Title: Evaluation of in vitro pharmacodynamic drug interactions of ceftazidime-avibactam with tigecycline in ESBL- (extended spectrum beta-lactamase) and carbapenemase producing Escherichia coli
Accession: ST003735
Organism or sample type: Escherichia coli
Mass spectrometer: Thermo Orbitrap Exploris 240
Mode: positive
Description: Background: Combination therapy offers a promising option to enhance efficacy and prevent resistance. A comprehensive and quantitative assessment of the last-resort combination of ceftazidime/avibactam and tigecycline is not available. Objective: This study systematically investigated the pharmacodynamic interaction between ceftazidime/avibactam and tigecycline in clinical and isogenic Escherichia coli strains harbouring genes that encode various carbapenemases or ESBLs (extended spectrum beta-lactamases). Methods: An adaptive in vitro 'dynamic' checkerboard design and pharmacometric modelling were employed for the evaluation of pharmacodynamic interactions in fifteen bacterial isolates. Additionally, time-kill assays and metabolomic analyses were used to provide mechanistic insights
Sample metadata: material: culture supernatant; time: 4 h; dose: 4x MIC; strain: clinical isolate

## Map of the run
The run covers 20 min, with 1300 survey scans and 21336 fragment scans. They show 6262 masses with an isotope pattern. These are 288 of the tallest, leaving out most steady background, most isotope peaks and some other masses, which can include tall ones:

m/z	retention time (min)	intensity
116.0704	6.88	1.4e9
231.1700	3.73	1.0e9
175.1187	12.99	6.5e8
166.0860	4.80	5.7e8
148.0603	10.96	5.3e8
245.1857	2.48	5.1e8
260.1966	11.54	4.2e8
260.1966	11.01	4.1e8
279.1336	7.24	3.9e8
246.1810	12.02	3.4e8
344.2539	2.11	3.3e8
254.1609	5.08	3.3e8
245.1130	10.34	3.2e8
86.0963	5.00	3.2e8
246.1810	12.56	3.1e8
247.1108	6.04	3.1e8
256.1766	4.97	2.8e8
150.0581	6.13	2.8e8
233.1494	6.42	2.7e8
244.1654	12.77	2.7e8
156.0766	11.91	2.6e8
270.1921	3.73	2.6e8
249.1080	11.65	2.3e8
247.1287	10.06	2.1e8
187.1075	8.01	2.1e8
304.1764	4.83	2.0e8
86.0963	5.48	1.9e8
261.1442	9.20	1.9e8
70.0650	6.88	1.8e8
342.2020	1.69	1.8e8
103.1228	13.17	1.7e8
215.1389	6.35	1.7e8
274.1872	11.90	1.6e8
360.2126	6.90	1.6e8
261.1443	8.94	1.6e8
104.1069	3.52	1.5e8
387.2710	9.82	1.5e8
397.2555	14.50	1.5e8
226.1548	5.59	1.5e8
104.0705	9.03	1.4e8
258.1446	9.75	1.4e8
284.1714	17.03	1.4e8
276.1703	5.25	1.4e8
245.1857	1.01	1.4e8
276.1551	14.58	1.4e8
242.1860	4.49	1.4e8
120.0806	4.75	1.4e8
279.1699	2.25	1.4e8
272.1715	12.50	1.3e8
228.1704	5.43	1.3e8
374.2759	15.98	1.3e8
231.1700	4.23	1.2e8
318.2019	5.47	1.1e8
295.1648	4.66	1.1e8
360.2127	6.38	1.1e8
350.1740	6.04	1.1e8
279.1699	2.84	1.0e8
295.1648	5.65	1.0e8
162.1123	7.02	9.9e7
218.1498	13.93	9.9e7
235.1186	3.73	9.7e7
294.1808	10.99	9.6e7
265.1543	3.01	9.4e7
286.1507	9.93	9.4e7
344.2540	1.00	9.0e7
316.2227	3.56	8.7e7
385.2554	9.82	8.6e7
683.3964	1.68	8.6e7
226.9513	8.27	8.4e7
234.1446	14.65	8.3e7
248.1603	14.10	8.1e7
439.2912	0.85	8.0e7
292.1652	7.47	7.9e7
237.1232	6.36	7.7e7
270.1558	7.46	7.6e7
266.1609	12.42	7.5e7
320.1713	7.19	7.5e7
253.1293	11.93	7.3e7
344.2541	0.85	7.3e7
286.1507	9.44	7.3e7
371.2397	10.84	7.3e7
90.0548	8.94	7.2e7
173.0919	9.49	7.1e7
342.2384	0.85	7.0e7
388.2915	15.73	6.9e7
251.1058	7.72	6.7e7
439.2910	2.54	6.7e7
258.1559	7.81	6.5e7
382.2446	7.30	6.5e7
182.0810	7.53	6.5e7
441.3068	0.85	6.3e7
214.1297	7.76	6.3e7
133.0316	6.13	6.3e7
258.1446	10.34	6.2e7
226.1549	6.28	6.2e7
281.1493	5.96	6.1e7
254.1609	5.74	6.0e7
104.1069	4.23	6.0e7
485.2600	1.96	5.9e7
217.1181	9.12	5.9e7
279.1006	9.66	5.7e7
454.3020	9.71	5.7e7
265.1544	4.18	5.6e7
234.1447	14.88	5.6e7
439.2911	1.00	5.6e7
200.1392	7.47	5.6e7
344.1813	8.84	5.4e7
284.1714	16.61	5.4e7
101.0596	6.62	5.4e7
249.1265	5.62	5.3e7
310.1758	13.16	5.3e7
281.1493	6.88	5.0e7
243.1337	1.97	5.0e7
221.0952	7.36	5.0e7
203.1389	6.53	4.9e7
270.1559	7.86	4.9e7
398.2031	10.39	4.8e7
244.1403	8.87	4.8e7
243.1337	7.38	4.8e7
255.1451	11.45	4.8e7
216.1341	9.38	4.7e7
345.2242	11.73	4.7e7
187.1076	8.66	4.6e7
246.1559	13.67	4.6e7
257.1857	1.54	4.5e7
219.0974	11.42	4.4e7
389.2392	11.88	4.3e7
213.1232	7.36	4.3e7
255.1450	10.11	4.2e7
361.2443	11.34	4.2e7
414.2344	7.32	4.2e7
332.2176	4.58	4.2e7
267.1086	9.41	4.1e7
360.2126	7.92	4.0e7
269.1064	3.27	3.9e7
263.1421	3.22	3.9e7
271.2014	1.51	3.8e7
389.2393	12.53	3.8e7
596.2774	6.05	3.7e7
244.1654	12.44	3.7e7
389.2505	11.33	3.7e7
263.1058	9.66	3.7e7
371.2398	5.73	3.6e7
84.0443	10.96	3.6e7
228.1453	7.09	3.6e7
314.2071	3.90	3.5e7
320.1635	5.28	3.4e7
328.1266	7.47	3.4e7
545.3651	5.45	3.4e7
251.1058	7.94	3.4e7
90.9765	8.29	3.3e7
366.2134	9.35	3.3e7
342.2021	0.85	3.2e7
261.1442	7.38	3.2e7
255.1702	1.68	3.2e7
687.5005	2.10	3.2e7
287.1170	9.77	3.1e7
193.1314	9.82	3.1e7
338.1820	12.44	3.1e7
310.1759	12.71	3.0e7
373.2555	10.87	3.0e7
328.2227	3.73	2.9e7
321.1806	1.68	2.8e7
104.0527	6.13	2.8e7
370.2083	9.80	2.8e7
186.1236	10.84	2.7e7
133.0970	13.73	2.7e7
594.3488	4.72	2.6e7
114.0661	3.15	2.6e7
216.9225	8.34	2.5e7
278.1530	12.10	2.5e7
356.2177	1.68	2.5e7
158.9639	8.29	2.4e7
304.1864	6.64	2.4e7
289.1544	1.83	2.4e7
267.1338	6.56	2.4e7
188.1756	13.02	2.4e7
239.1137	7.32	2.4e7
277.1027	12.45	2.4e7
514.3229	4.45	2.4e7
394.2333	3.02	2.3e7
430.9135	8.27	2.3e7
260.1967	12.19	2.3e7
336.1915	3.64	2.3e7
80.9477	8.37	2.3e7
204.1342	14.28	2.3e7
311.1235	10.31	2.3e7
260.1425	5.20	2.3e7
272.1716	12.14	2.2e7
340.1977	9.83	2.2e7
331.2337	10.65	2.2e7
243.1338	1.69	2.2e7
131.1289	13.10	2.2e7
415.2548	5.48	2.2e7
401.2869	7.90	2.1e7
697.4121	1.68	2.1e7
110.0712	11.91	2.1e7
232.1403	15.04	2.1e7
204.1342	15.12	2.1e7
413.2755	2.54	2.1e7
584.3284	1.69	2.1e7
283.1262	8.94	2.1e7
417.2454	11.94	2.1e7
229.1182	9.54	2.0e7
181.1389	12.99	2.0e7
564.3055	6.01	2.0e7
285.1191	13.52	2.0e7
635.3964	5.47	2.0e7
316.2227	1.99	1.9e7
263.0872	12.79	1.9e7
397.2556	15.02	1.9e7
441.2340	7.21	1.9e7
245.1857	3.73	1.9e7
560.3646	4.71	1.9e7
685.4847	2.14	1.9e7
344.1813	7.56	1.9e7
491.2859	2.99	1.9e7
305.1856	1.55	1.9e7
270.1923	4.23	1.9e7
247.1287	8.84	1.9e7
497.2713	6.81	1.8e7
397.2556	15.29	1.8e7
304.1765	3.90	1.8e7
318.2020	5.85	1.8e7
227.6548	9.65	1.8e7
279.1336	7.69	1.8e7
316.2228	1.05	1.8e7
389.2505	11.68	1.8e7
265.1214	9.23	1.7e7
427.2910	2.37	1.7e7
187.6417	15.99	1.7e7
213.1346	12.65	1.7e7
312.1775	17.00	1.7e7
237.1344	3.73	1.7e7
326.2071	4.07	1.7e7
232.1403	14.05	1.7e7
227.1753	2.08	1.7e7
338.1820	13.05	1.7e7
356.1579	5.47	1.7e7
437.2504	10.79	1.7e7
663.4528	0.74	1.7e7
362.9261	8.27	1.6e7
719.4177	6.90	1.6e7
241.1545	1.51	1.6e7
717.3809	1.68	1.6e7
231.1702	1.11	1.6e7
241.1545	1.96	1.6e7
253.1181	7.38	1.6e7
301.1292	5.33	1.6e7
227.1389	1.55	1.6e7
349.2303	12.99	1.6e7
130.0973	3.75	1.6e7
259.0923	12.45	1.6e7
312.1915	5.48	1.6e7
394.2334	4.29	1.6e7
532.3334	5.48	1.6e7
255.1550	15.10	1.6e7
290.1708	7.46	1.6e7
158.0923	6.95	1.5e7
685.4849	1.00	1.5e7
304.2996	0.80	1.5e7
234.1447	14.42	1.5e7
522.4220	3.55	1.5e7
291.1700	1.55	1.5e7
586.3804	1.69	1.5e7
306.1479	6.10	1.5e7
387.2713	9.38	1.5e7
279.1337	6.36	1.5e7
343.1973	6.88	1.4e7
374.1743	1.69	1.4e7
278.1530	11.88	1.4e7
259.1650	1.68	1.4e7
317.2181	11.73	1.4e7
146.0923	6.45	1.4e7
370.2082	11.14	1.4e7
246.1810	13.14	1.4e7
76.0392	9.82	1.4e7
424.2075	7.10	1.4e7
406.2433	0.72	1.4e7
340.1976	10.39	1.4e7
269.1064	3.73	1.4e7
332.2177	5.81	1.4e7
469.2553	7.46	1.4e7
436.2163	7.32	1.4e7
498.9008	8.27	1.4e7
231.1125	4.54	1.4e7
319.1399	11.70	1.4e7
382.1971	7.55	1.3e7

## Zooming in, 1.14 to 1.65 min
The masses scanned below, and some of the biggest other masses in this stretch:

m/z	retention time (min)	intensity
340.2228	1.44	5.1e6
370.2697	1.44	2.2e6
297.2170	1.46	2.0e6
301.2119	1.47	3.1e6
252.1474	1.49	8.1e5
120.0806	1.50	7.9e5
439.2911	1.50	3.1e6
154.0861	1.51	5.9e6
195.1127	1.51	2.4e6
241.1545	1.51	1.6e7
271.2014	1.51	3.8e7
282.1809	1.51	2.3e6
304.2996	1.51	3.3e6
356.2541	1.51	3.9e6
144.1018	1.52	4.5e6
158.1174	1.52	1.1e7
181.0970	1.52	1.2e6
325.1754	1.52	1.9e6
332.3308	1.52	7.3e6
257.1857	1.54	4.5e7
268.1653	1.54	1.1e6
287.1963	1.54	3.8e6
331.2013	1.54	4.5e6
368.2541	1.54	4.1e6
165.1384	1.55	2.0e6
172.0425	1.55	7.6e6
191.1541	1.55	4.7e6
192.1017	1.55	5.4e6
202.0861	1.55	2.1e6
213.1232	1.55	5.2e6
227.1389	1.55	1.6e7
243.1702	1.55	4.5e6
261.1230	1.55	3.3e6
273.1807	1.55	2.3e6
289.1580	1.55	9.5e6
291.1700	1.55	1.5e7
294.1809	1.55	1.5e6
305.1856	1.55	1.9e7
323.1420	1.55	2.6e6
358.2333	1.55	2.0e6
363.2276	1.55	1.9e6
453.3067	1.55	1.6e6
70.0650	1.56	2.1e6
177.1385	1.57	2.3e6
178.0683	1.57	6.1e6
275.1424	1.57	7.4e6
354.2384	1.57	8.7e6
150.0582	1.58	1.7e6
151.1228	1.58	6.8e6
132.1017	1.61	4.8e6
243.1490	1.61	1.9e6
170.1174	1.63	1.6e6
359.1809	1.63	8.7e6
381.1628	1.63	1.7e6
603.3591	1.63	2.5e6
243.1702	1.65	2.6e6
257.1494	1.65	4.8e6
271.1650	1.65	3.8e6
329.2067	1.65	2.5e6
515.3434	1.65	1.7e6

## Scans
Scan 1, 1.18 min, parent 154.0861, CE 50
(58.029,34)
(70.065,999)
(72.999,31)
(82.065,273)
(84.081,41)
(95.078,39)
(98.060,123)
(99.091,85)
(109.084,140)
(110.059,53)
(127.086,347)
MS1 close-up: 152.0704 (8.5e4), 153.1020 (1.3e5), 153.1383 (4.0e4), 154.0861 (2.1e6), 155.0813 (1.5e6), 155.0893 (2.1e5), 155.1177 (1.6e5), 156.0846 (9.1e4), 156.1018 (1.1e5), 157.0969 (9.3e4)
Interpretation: Ion formula C8H12NO2+; adduct and structure open.
Peak formulas, by exact mass: m/z 110.059 C6H8NO+ loss of C2H4O; m/z 98.060 C5H8NO+ loss of C3H4O; m/z 84.081 C5H10N+ loss of C3H2O2; m/z 82.065 C5H8N+ loss of C3H4O2; m/z 70.065 C4H8N+ loss of C4H4O2

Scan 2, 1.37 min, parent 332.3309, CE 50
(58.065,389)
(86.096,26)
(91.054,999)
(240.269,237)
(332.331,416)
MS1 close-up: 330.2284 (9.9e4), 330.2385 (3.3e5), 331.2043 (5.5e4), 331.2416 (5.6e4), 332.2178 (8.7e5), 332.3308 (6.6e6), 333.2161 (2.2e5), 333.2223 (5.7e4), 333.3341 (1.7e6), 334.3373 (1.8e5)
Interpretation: [M]+ of C23H42N: Benzyl-dimethyl-tetradecylammonium, CCCCCCCCCCCCCC[N+](C)(C)Cc1ccccc1, or an isomer much like it. Class: Benzene and substituted derivatives.
Peak formulas, by exact mass: m/z 332.331 C23H42N+ precursor; m/z 240.269 C16H34N+ loss of C7H8; m/z 91.054 C7H7+; m/z 58.065 C3H8N+

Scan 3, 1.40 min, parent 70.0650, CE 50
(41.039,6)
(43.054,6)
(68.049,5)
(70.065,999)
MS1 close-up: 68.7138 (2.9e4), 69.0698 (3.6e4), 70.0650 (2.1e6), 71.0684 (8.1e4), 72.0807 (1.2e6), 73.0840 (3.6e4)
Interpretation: Ion formula C4H8N+; adduct and structure open. Possibly formed in the source.
Peak formulas, by exact mass: m/z 70.065 C4H8N+ precursor; m/z 43.054 C3H7+ loss of HCN; m/z 41.039 C3H5+ loss of CH3N

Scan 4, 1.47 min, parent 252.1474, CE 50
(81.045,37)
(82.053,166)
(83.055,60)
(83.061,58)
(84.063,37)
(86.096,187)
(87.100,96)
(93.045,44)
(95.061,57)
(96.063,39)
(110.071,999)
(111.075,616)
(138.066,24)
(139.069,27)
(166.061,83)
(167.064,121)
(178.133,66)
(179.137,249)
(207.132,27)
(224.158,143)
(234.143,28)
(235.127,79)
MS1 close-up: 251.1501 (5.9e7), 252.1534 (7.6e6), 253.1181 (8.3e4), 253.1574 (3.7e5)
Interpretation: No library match. No confident formula. By mass alone: 110.071 C5H8N3+, 95.061 C5H7N2+, 86.096 C5H12N+. Often a marker: 110.071 (histidine immonium), 86.096 (leucine or isoleucine immonium); isomers are possible. The spectrum may be mixed.

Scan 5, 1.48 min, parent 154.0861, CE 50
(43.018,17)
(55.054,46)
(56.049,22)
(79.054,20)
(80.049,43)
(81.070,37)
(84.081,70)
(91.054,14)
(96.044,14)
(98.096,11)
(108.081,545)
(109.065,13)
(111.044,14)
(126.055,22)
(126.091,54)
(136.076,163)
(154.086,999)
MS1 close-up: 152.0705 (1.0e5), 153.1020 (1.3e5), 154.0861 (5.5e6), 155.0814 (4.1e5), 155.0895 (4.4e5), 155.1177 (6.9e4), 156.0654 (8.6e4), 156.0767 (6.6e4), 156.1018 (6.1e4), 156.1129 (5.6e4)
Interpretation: Ion formula C8H12NO2+; adduct and structure open.
Peak formulas, by exact mass: m/z 154.086 C8H12NO2+ precursor; m/z 136.076 C8H10NO+ loss of H2O; m/z 126.091 C7H12NO+ loss of CO; m/z 126.055 C6H8NO2+ loss of C2H4; m/z 108.081 C7H10N+ loss of CH2O2; m/z 84.081 C5H10N+ loss of C3H2O2; m/z 81.070 C6H9+ loss of C2H3NO2; m/z 80.049 C5H6N+ loss of C3H6O2; m/z 55.054 C4H7+ loss of C4H5NO2

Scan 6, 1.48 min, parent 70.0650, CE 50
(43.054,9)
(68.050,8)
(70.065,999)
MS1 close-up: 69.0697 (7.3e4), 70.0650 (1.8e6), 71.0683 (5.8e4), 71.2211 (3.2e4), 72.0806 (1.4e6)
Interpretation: Ion formula C4H8N+; adduct and structure open.
Peak formulas, by exact mass: m/z 70.065 C4H8N+ precursor; m/z 43.054 C3H7+ loss of HCN

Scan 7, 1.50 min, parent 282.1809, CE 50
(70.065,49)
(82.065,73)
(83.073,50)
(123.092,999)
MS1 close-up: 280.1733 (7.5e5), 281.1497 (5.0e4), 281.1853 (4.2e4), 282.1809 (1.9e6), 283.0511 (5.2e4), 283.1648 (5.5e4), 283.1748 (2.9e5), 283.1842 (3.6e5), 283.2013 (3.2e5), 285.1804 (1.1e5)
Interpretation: Ion C14H24N3O3+, likely [M+H]+ of C14H23N3O3; structure open. Class: Carboxylic acids and derivatives.
Peak formulas, by exact mass: m/z 123.092 C7H11N2+ loss of C7H13NO3; m/z 82.065 C5H8N+; m/z 70.065 C4H8N+

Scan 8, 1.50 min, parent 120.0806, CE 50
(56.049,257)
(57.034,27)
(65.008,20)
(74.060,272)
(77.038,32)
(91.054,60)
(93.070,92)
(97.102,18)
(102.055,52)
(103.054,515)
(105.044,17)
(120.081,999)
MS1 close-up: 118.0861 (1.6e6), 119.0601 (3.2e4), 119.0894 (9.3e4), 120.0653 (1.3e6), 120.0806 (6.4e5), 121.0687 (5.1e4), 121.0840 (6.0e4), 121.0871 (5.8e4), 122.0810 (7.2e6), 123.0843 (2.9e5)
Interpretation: Ion formula C8H10N+; adduct and structure open.
Peak formulas, by exact mass: m/z 120.081 C8H10N+ precursor; m/z 103.054 C8H7+ loss of NH3; m/z 93.070 C7H9+ loss of HCN; m/z 91.054 C7H7+ loss of CH3N; m/z 77.038 C6H5+ loss of C2H5N; m/z 56.049 C3H6N+ loss of C5H4

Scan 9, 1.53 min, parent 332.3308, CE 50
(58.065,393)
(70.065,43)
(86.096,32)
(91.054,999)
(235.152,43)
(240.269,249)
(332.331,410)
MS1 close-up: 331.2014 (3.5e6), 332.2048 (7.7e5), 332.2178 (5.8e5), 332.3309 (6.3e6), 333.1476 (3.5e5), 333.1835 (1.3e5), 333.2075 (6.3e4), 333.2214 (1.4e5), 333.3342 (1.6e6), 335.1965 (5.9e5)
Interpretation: Ion formula C23H42N+; adduct and structure open. Class: Benzene and substituted derivatives.
Peak formulas, by exact mass: m/z 332.331 C23H42N+ precursor; m/z 240.269 C16H34N+ loss of C7H8; m/z 91.054 C7H7+; m/z 70.065 C4H8N+; m/z 58.065 C3H8N+

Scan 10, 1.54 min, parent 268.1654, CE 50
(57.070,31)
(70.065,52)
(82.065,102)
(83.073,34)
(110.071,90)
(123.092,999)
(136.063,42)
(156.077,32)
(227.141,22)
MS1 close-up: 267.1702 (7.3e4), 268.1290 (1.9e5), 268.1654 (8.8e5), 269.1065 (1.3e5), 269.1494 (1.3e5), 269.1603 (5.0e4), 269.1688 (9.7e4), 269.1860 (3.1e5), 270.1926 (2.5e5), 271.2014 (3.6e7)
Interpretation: Ion C13H22N3O3+, likely [M+H]+ of C13H21N3O3; structure open.
Peak formulas, by exact mass: m/z 123.092 C7H11N2+ loss of C6H11NO3; m/z 110.071 C5H8N3+ loss of C8H14O3; m/z 82.065 C5H8N+ loss of C8H14N2O3; m/z 70.065 C4H8N+ loss of C9H14N2O3

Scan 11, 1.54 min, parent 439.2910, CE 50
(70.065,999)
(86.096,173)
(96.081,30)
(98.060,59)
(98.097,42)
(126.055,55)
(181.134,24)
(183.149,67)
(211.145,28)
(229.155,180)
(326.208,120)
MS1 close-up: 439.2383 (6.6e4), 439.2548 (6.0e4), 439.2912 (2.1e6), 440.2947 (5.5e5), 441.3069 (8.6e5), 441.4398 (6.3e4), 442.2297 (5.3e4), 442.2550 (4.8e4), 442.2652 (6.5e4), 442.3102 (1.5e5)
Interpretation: Ion C22H39N4O5+, likely [M+H]+ of C22H38N4O5; structure open. Class: Polypeptides.
Peak formulas, by exact mass: m/z 326.208 C16H28N3O4+ loss of C6H11NO; m/z 229.155 C11H21N2O3+; m/z 183.149 C10H19N2O+; m/z 126.055 C6H8NO2+; m/z 98.097 C6H12N+; m/z 98.060 C5H8NO+; m/z 86.096 C5H12N+; m/z 70.065 C4H8N+
Candidates for C22H38N4O5 [M+H]+, with the chance of each: 0.04 CC(C)CC(N)C(=O)N1CCCC1C(=O)N1CCCC1C(=O)NC(CC(C)C)C(=O)O; 0.04 CCC(C)C(NC(=O)C1CCCN1C(=O)C1CCCN1C(=O)C(N)CC(C)C)C(=O)O (in silico); 0.03 CCC(C)C(N)C(=O)N1CCCC1C(=O)N1CCCC1C(=O)NC(C(=O)O)C(C)CC (in silico); 0.03 CCC(C)C(N)C(=O)N1CCCC1C(=O)N1CCCC1C(=O)NC(CC(C)C)C(=O)O (in silico); 0.86 not listed

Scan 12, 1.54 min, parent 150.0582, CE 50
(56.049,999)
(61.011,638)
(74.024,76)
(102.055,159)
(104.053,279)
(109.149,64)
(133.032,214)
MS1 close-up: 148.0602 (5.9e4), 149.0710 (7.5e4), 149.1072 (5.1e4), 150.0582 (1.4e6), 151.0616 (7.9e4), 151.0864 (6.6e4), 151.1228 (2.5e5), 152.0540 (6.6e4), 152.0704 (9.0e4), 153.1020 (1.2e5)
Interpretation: Neutral formula C5H11NO2S ([M+H]+); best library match Methionine, SMILES CSCCC(N)C(=O)O. Compound class: Organic acids and derivatives / Carboxylic acids and derivatives.
Peak formulas, by exact mass: m/z 133.032 C5H9O2S+ loss of NH3; m/z 104.053 C4H10NS+ loss of CH2O2; m/z 102.055 C4H8NO2+ loss of CH4S; m/z 61.011 C2H5S+ loss of C3H7NO2; m/z 56.049 C3H6N+ loss of C2H6O2S

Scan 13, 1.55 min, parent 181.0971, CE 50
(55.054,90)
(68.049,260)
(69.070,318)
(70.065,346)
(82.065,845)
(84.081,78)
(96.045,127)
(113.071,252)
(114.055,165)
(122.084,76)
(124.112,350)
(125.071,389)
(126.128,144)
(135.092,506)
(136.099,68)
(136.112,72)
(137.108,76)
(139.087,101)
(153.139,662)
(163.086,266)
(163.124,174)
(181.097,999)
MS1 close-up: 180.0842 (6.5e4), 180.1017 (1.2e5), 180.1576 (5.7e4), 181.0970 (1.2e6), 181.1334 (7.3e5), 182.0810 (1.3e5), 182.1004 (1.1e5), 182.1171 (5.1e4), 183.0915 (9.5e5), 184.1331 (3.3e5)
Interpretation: Ion formula C9H13N2O2+; adduct and structure open.
Peak formulas, by exact mass: m/z 181.097 C9H13N2O2+ precursor; m/z 163.086 C9H11N2O+ loss of H2O; m/z 139.087 C7H11N2O+ loss of C2H2O; m/z 137.108 C8H13N2+ loss of CO2; m/z 135.092 C8H11N2+ loss of CH2O2; m/z 125.071 C6H9N2O+ loss of C3H4O; m/z 114.055 C5H8NO2+ loss of C4H5N; m/z 113.071 C5H9N2O+ loss of C4H4O; m/z 96.045 C5H6NO+ loss of C4H7NO; m/z 84.081 C5H10N+ loss of C4H3NO2; m/z 82.065 C5H8N+ loss of C4H5NO2; m/z 70.065 C4H8N+ loss of C5H5NO2; m/z 69.070 C5H9+ loss of C4H4N2O2; m/z 68.049 C4H6N+ loss of C5H7NO2; m/z 55.054 C4H7+ loss of C5H6N2O2

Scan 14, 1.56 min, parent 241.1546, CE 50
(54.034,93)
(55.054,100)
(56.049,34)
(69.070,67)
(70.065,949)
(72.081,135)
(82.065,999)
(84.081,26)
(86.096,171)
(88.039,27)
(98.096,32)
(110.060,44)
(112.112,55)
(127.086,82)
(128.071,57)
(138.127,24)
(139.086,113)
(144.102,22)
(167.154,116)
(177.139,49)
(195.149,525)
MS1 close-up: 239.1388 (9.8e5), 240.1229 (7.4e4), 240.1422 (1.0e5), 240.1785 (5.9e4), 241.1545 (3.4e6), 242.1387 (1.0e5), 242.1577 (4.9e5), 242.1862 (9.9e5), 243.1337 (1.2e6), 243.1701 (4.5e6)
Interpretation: Ion C12H21N2O3+, likely [M+H]+ of C12H20N2O3; structure open. Class: Carboxylic acids and derivatives.
Peak formulas, by exact mass: m/z 195.149 C11H19N2O+ loss of CH2O2; m/z 177.139 C11H17N2+ loss of CH2O2 + H2O; m/z 167.154 C10H19N2+ loss of C2H2O3; m/z 139.086 C7H11N2O+ loss of C5H10O2; m/z 128.071 C6H10NO2+ loss of C6H11NO; m/z 127.086 C6H11N2O+ loss of C6H10O2; m/z 112.112 C7H14N+ loss of C5H7NO3; m/z 110.060 C6H8NO+ loss of C6H13NO2; m/z 86.096 C5H12N+ loss of C7H9NO3; m/z 82.065 C5H8N+ loss of C7H13NO3; m/z 72.081 C4H10N+ loss of C8H11NO3; m/z 70.065 C4H8N+ loss of C8H13NO3; m/z 69.070 C5H9+ loss of C7H12N2O3; m/z 55.054 C4H7+ loss of C8H14N2O3; m/z 54.034 C3H4N+ loss of C9H17NO3
Candidates for C12H20N2O3 [M+H]+, with the chance of each: 0.11 CCC(C)C(NC(=O)C1=NCCCC1)C(=O)O (in silico); 0.03 CC(C)CC(NC(=O)C1=NCCCC1)C(=O)O (in silico); 0.86 not listed

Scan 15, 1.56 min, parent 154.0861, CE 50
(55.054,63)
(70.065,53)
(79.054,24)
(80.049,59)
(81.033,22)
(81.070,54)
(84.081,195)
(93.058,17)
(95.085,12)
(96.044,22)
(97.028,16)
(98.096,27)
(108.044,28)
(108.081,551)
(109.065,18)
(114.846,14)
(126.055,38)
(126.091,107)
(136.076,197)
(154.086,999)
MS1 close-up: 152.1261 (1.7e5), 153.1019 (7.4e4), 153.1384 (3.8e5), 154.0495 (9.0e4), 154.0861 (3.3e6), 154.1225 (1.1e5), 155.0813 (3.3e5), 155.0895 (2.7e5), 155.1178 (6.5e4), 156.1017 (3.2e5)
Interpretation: Ion formula C8H12NO2+; adduct and structure open.
Peak formulas, by exact mass: m/z 154.086 C8H12NO2+ precursor; m/z 136.076 C8H10NO+ loss of H2O; m/z 126.091 C7H12NO+ loss of CO; m/z 126.055 C6H8NO2+ loss of C2H4; m/z 108.081 C7H10N+ loss of CH2O2; m/z 108.044 C6H6NO+ loss of C2H6O; m/z 98.096 C6H12N+ loss of C2O2; m/z 84.081 C5H10N+ loss of C3H2O2; m/z 81.070 C6H9+ loss of C2H3NO2; m/z 80.049 C5H6N+ loss of C3H6O2; m/z 79.054 C6H7+ loss of C2H5NO2; m/z 70.065 C4H8N+ loss of C4H4O2; m/z 55.054 C4H7+ loss of C4H5NO2
Candidates for C8H11NO2 [M+H]+, with the chance of each: 0.13 3-pyrrolidin-1-yl-2H-furan-5-one, O=C1C=C(N2CCCC2)CO1; 0.87 not listed

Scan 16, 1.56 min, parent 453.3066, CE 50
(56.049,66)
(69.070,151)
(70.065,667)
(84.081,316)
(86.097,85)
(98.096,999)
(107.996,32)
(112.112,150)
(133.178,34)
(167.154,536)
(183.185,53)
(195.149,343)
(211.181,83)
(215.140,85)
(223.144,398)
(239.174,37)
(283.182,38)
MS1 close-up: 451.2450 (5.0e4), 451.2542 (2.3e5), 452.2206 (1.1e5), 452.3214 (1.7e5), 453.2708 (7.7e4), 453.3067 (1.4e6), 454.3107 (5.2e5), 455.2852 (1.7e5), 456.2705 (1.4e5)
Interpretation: Ion formula probably C23H41N4O5+.
Peak formulas, by exact mass: m/z 223.144 C12H19N2O2+; m/z 211.181 C12H23N2O+; m/z 195.149 C11H19N2O+; m/z 183.185 C11H23N2+; m/z 167.154 C10H19N2+; m/z 112.112 C7H14N+; m/z 98.096 C6H12N+; m/z 86.097 C5H12N+; m/z 84.081 C5H10N+; m/z 70.065 C4H8N+; m/z 69.070 C5H9+; m/z 56.049 C3H6N+

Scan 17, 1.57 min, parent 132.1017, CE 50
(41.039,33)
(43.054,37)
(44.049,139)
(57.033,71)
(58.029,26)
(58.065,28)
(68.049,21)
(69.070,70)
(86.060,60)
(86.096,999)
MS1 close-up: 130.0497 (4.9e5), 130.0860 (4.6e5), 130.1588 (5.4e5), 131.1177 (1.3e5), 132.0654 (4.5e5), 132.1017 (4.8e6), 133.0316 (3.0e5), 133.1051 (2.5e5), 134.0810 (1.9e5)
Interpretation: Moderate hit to Leucine, CC(C)CC(N)C(=O)O; C6H13NO2 as [M+H]+. The formula is firmer than the structure. The isomer Norleucine (CCCCC(N)C(=O)O) fits about as well. Class: Carboxylic acids and derivatives.
Peak formulas, by exact mass: m/z 86.096 C5H12N+ loss of CH2O2; m/z 69.070 C5H9+ loss of CH5NO2; m/z 44.049 C2H6N+ loss of C4H8O2; m/z 43.054 C3H7+ loss of C3H7NO2; m/z 41.039 C3H5+ loss of C3H9NO2

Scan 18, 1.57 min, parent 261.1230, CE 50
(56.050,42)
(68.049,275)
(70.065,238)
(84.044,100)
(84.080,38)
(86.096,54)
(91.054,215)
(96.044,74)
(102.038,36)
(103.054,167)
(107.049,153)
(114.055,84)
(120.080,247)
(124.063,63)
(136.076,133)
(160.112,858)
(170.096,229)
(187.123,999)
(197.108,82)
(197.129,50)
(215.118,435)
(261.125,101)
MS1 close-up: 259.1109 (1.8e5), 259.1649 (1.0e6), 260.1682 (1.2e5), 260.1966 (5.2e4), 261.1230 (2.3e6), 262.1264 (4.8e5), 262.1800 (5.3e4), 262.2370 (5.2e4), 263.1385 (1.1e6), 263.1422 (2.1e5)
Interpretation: Ion formula C14H17N2O3+; adduct and structure open. Class: Carboxylic acids and derivatives.
Peak formulas, by exact mass: m/z 261.125 C14H17N2O3+ precursor; m/z 215.118 C13H15N2O+ loss of CH2O2; m/z 197.108 C13H13N2+ loss of CH2O2 + H2O; m/z 187.123 C12H15N2+ loss of C2H2O3; m/z 170.096 C12H12N+ loss of C2H5NO3; m/z 160.112 C11H14N+ loss of C3H3NO3; m/z 136.076 C8H10NO+ loss of C6H7NO2; m/z 120.080 C8H10N+ loss of C6H7NO3; m/z 114.055 C5H8NO2+ loss of C9H9NO; m/z 107.049 C7H7O+ loss of C7H10N2O2; m/z 103.054 C8H7+ loss of C6H10N2O3; m/z 96.044 C5H6NO+ loss of C9H11NO2; m/z 91.054 C7H7+ loss of C7H10N2O3; m/z 86.096 C5H12N+ loss of C9H5NO3; m/z 84.044 C4H6NO+ loss of C10H11NO2; m/z 70.065 C4H8N+ loss of C10H9NO3; m/z 68.049 C4H6N+ loss of C10H11NO3; m/z 56.050 C3H6N+
Candidates for C14H16N2O3 [M+H]+, with the chance of each: 0.14 cyclo(-L-Phe-D-6-Hyp), O=C1C(Cc2ccccc2)N=C(O)C2(O)CCCN12; 0.06 cyclo(Phe-4-Hyp), O=C1C(Cc2ccccc2)N=C(O)C2CC(O)CN12; 0.06 3S-hydroxylcyclo(S-Pro-S-Phe), O=C1NC(Cc2ccccc2)C(=O)N2C(O)CCC12; 0.74 not listed

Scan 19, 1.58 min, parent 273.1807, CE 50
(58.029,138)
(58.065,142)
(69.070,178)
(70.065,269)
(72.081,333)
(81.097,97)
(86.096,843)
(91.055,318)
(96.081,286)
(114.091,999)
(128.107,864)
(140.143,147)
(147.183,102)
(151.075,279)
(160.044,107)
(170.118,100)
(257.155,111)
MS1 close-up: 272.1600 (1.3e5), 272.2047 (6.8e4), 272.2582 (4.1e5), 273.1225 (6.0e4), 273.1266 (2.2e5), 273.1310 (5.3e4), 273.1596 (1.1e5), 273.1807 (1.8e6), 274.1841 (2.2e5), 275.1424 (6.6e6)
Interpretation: Ion C13H25N2O4+, likely [M+H]+ of C13H24N2O4; structure open. Class: Carboxylic acids and derivatives.
Peak formulas, by exact mass: m/z 170.118 C9H16NO2+ loss of C4H9NO2; m/z 140.143 C9H18N+ loss of C4H7NO4; m/z 128.107 C7H14NO+ loss of C6H11NO3; m/z 114.091 C6H12NO+ loss of C7H13NO3; m/z 96.081 C6H10N+ loss of C7H15NO4; m/z 91.055 C7H7+; m/z 86.096 C5H12N+ loss of C8H13NO4; m/z 72.081 C4H10N+; m/z 70.065 C4H8N+; m/z 69.070 C5H9+; m/z 58.065 C3H8N+; m/z 58.029 C2H4NO+

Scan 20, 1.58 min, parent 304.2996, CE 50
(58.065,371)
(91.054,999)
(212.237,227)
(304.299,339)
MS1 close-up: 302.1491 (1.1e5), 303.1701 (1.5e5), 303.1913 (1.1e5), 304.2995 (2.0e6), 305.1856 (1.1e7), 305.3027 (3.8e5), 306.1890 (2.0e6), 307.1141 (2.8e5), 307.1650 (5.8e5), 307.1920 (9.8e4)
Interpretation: Ion formula C21H38N+; adduct and structure open. Class: Benzene and substituted derivatives.
Peak formulas, by exact mass: m/z 304.299 C21H38N+ precursor; m/z 212.237 C14H30N+ loss of C7H8; m/z 91.054 C7H7+; m/z 58.065 C3H8N+

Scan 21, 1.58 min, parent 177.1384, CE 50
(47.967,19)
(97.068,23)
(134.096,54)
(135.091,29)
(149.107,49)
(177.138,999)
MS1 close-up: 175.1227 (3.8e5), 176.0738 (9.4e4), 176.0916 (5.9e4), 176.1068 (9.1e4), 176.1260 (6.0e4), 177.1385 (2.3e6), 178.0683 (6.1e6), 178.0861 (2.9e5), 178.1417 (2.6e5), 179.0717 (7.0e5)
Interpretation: Ion formula C11H17N2+; adduct and structure open.
Peak formulas, by exact mass: m/z 177.138 C11H17N2+ precursor; m/z 149.107 C9H13N2+ loss of C2H4; m/z 135.091 C8H11N2+ loss of C3H6; m/z 134.096 C9H12N+ loss of C2H5N
Candidates for C11H16N2 [M+H]+, with the chance of each: 0.17 1-(3-Methylphenyl)piperazine, Cc1cccc(N2CCNCC2)c1; 0.03 1-(4-methylphenyl)piperazine, Cc1ccc(N2CCNCC2)cc1; 0.80 not listed

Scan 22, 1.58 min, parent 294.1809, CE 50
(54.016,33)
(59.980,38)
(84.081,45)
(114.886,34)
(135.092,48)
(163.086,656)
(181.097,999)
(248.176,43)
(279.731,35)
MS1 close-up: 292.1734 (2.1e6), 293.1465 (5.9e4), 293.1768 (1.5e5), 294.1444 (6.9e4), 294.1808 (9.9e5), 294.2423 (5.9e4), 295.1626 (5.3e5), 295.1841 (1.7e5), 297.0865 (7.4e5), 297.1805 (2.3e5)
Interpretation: Ion C15H24N3O3+, likely [M+H]+ of C15H23N3O3; structure open.
Peak formulas, by exact mass: m/z 248.176 C14H22N3O+ loss of CH2O2; m/z 181.097 C9H13N2O2+ loss of C6H11NO; m/z 163.086 C9H11N2O+ loss of C6H13NO2; m/z 135.092 C8H11N2+ loss of C7H13NO3; m/z 84.081 C5H10N+

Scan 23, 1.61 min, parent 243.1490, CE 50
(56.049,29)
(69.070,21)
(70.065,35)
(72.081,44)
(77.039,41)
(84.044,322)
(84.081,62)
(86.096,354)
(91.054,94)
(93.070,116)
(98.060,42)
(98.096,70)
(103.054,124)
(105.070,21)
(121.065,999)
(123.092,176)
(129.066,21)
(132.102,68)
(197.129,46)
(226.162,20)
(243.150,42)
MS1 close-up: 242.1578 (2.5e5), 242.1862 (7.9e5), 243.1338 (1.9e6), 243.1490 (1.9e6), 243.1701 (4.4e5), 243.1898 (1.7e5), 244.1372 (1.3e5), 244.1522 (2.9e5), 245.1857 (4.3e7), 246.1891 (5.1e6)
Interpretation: Ion formula C15H19N2O+; adduct and structure open.
Peak formulas, by exact mass: m/z 243.150 C15H19N2O+ precursor; m/z 123.092 C7H11N2+ loss of C8H8O; m/z 121.065 C8H9O+ loss of C7H10N2; m/z 103.054 C8H7+ loss of C7H12N2O; m/z 98.096 C6H12N+ loss of C9H7NO; m/z 98.060 C5H8NO+ loss of C10H11N; m/z 93.070 C7H9+ loss of C8H10N2O; m/z 91.054 C7H7+ loss of C8H12N2O; m/z 86.096 C5H12N+ loss of C10H7NO; m/z 84.081 C5H10N+ loss of C10H9NO; m/z 84.044 C4H6NO+ loss of C11H13N; m/z 77.039 C6H5+ loss of C9H14N2O; m/z 72.081 C4H10N+ loss of C11H9NO

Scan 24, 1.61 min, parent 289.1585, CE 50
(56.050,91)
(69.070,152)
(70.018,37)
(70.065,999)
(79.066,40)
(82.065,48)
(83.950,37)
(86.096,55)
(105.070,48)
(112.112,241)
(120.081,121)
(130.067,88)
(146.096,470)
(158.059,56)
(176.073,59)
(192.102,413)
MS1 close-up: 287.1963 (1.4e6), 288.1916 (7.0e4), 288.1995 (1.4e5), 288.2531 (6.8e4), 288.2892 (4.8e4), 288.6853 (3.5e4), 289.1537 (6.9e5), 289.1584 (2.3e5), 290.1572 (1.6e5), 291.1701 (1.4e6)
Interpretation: Ion C13H25N2O3S+, likely [M+H]+ of C13H24N2O3S; structure open. A better scan would help confirm this. The spectrum may be mixed.
Peak formulas, by exact mass: m/z 192.102 C11H14NO2+; m/z 176.073 C7H14NO2S+ loss of C6H11NO; m/z 158.059 C10H8NO+; m/z 146.096 C10H12N+; m/z 120.081 C8H10N+; m/z 112.112 C7H14N+ loss of C6H11NO3S; m/z 105.070 C8H9+; m/z 86.096 C5H12N+; m/z 82.065 C5H8N+; m/z 70.065 C4H8N+; m/z 69.070 C5H9+; m/z 56.050 C3H6N+

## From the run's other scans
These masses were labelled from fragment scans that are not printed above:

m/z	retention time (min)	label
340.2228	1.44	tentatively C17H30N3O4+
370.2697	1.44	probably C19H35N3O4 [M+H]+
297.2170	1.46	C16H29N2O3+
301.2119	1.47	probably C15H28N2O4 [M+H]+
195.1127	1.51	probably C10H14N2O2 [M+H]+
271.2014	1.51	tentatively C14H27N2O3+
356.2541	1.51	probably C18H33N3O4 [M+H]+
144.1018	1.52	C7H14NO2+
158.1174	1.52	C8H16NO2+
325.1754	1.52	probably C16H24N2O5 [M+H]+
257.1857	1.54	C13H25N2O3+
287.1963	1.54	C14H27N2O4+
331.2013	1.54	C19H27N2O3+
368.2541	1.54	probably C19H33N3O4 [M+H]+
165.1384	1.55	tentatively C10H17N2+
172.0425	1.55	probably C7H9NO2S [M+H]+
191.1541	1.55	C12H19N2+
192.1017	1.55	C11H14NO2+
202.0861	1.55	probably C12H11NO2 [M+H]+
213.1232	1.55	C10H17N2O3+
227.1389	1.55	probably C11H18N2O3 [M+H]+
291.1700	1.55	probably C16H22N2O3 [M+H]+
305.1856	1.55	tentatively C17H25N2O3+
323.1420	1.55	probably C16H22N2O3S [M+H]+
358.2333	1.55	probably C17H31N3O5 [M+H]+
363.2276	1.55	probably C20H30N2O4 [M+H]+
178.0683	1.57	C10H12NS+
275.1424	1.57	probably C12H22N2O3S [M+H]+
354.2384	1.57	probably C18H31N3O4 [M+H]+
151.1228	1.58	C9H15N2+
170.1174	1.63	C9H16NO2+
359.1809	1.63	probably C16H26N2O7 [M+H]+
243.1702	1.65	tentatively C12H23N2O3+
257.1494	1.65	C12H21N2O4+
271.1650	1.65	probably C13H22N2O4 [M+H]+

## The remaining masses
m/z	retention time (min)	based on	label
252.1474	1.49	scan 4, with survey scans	probably an isotope peak of 251.1500
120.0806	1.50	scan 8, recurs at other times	C8H10N+ (perhaps background, or a peak's tail)
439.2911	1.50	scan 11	probably C22H38N4O5 [M+H]+
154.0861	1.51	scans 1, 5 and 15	C8H12NO2+
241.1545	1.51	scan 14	probably C12H20N2O3 [M+H]+
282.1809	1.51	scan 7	probably C14H23N3O3 [M+H]+
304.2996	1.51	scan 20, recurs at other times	C21H38N+ (perhaps background, or a peak's tail)
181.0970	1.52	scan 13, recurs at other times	C9H13N2O2+ (perhaps background, or a peak's tail)
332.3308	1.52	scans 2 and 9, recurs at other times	Benzyl-dimethyl-tetradecylammonium or an isomer, C23H42N [M]+, usually a lab contaminant (perhaps background, or a peak's tail)
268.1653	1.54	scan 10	probably C13H21N3O3 [M+H]+
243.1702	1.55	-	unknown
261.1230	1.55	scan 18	C14H17N2O3+
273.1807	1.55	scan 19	probably C13H24N2O4 [M+H]+
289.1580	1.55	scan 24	probably C13H24N2O3S [M+H]+ (the spectrum may be mixed)
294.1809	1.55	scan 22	probably C15H23N3O3 [M+H]+
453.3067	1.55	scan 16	tentatively C23H41N4O5+
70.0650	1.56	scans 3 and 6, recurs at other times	C4H8N+ (perhaps background, or a peak's tail)
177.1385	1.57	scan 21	C11H17N2+
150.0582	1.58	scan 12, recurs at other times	putatively Methionine, C5H11NO2S [M+H]+ (perhaps background, or a peak's tail)
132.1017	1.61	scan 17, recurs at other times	tentatively Leucine or an isomer, C6H13NO2 [M+H]+ (perhaps background, or a peak's tail)
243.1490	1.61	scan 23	C15H19N2O+
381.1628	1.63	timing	probably [M+Na]+ of the molecule that gives 359.1809 (C16H26N2O7)
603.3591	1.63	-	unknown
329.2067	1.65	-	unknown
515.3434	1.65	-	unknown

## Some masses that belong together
- At 1.63 min, 2 masses probably come from one molecule, C16H26N2O7: 359.1809 [M+H]+ and 381.1628 [M+Na]+.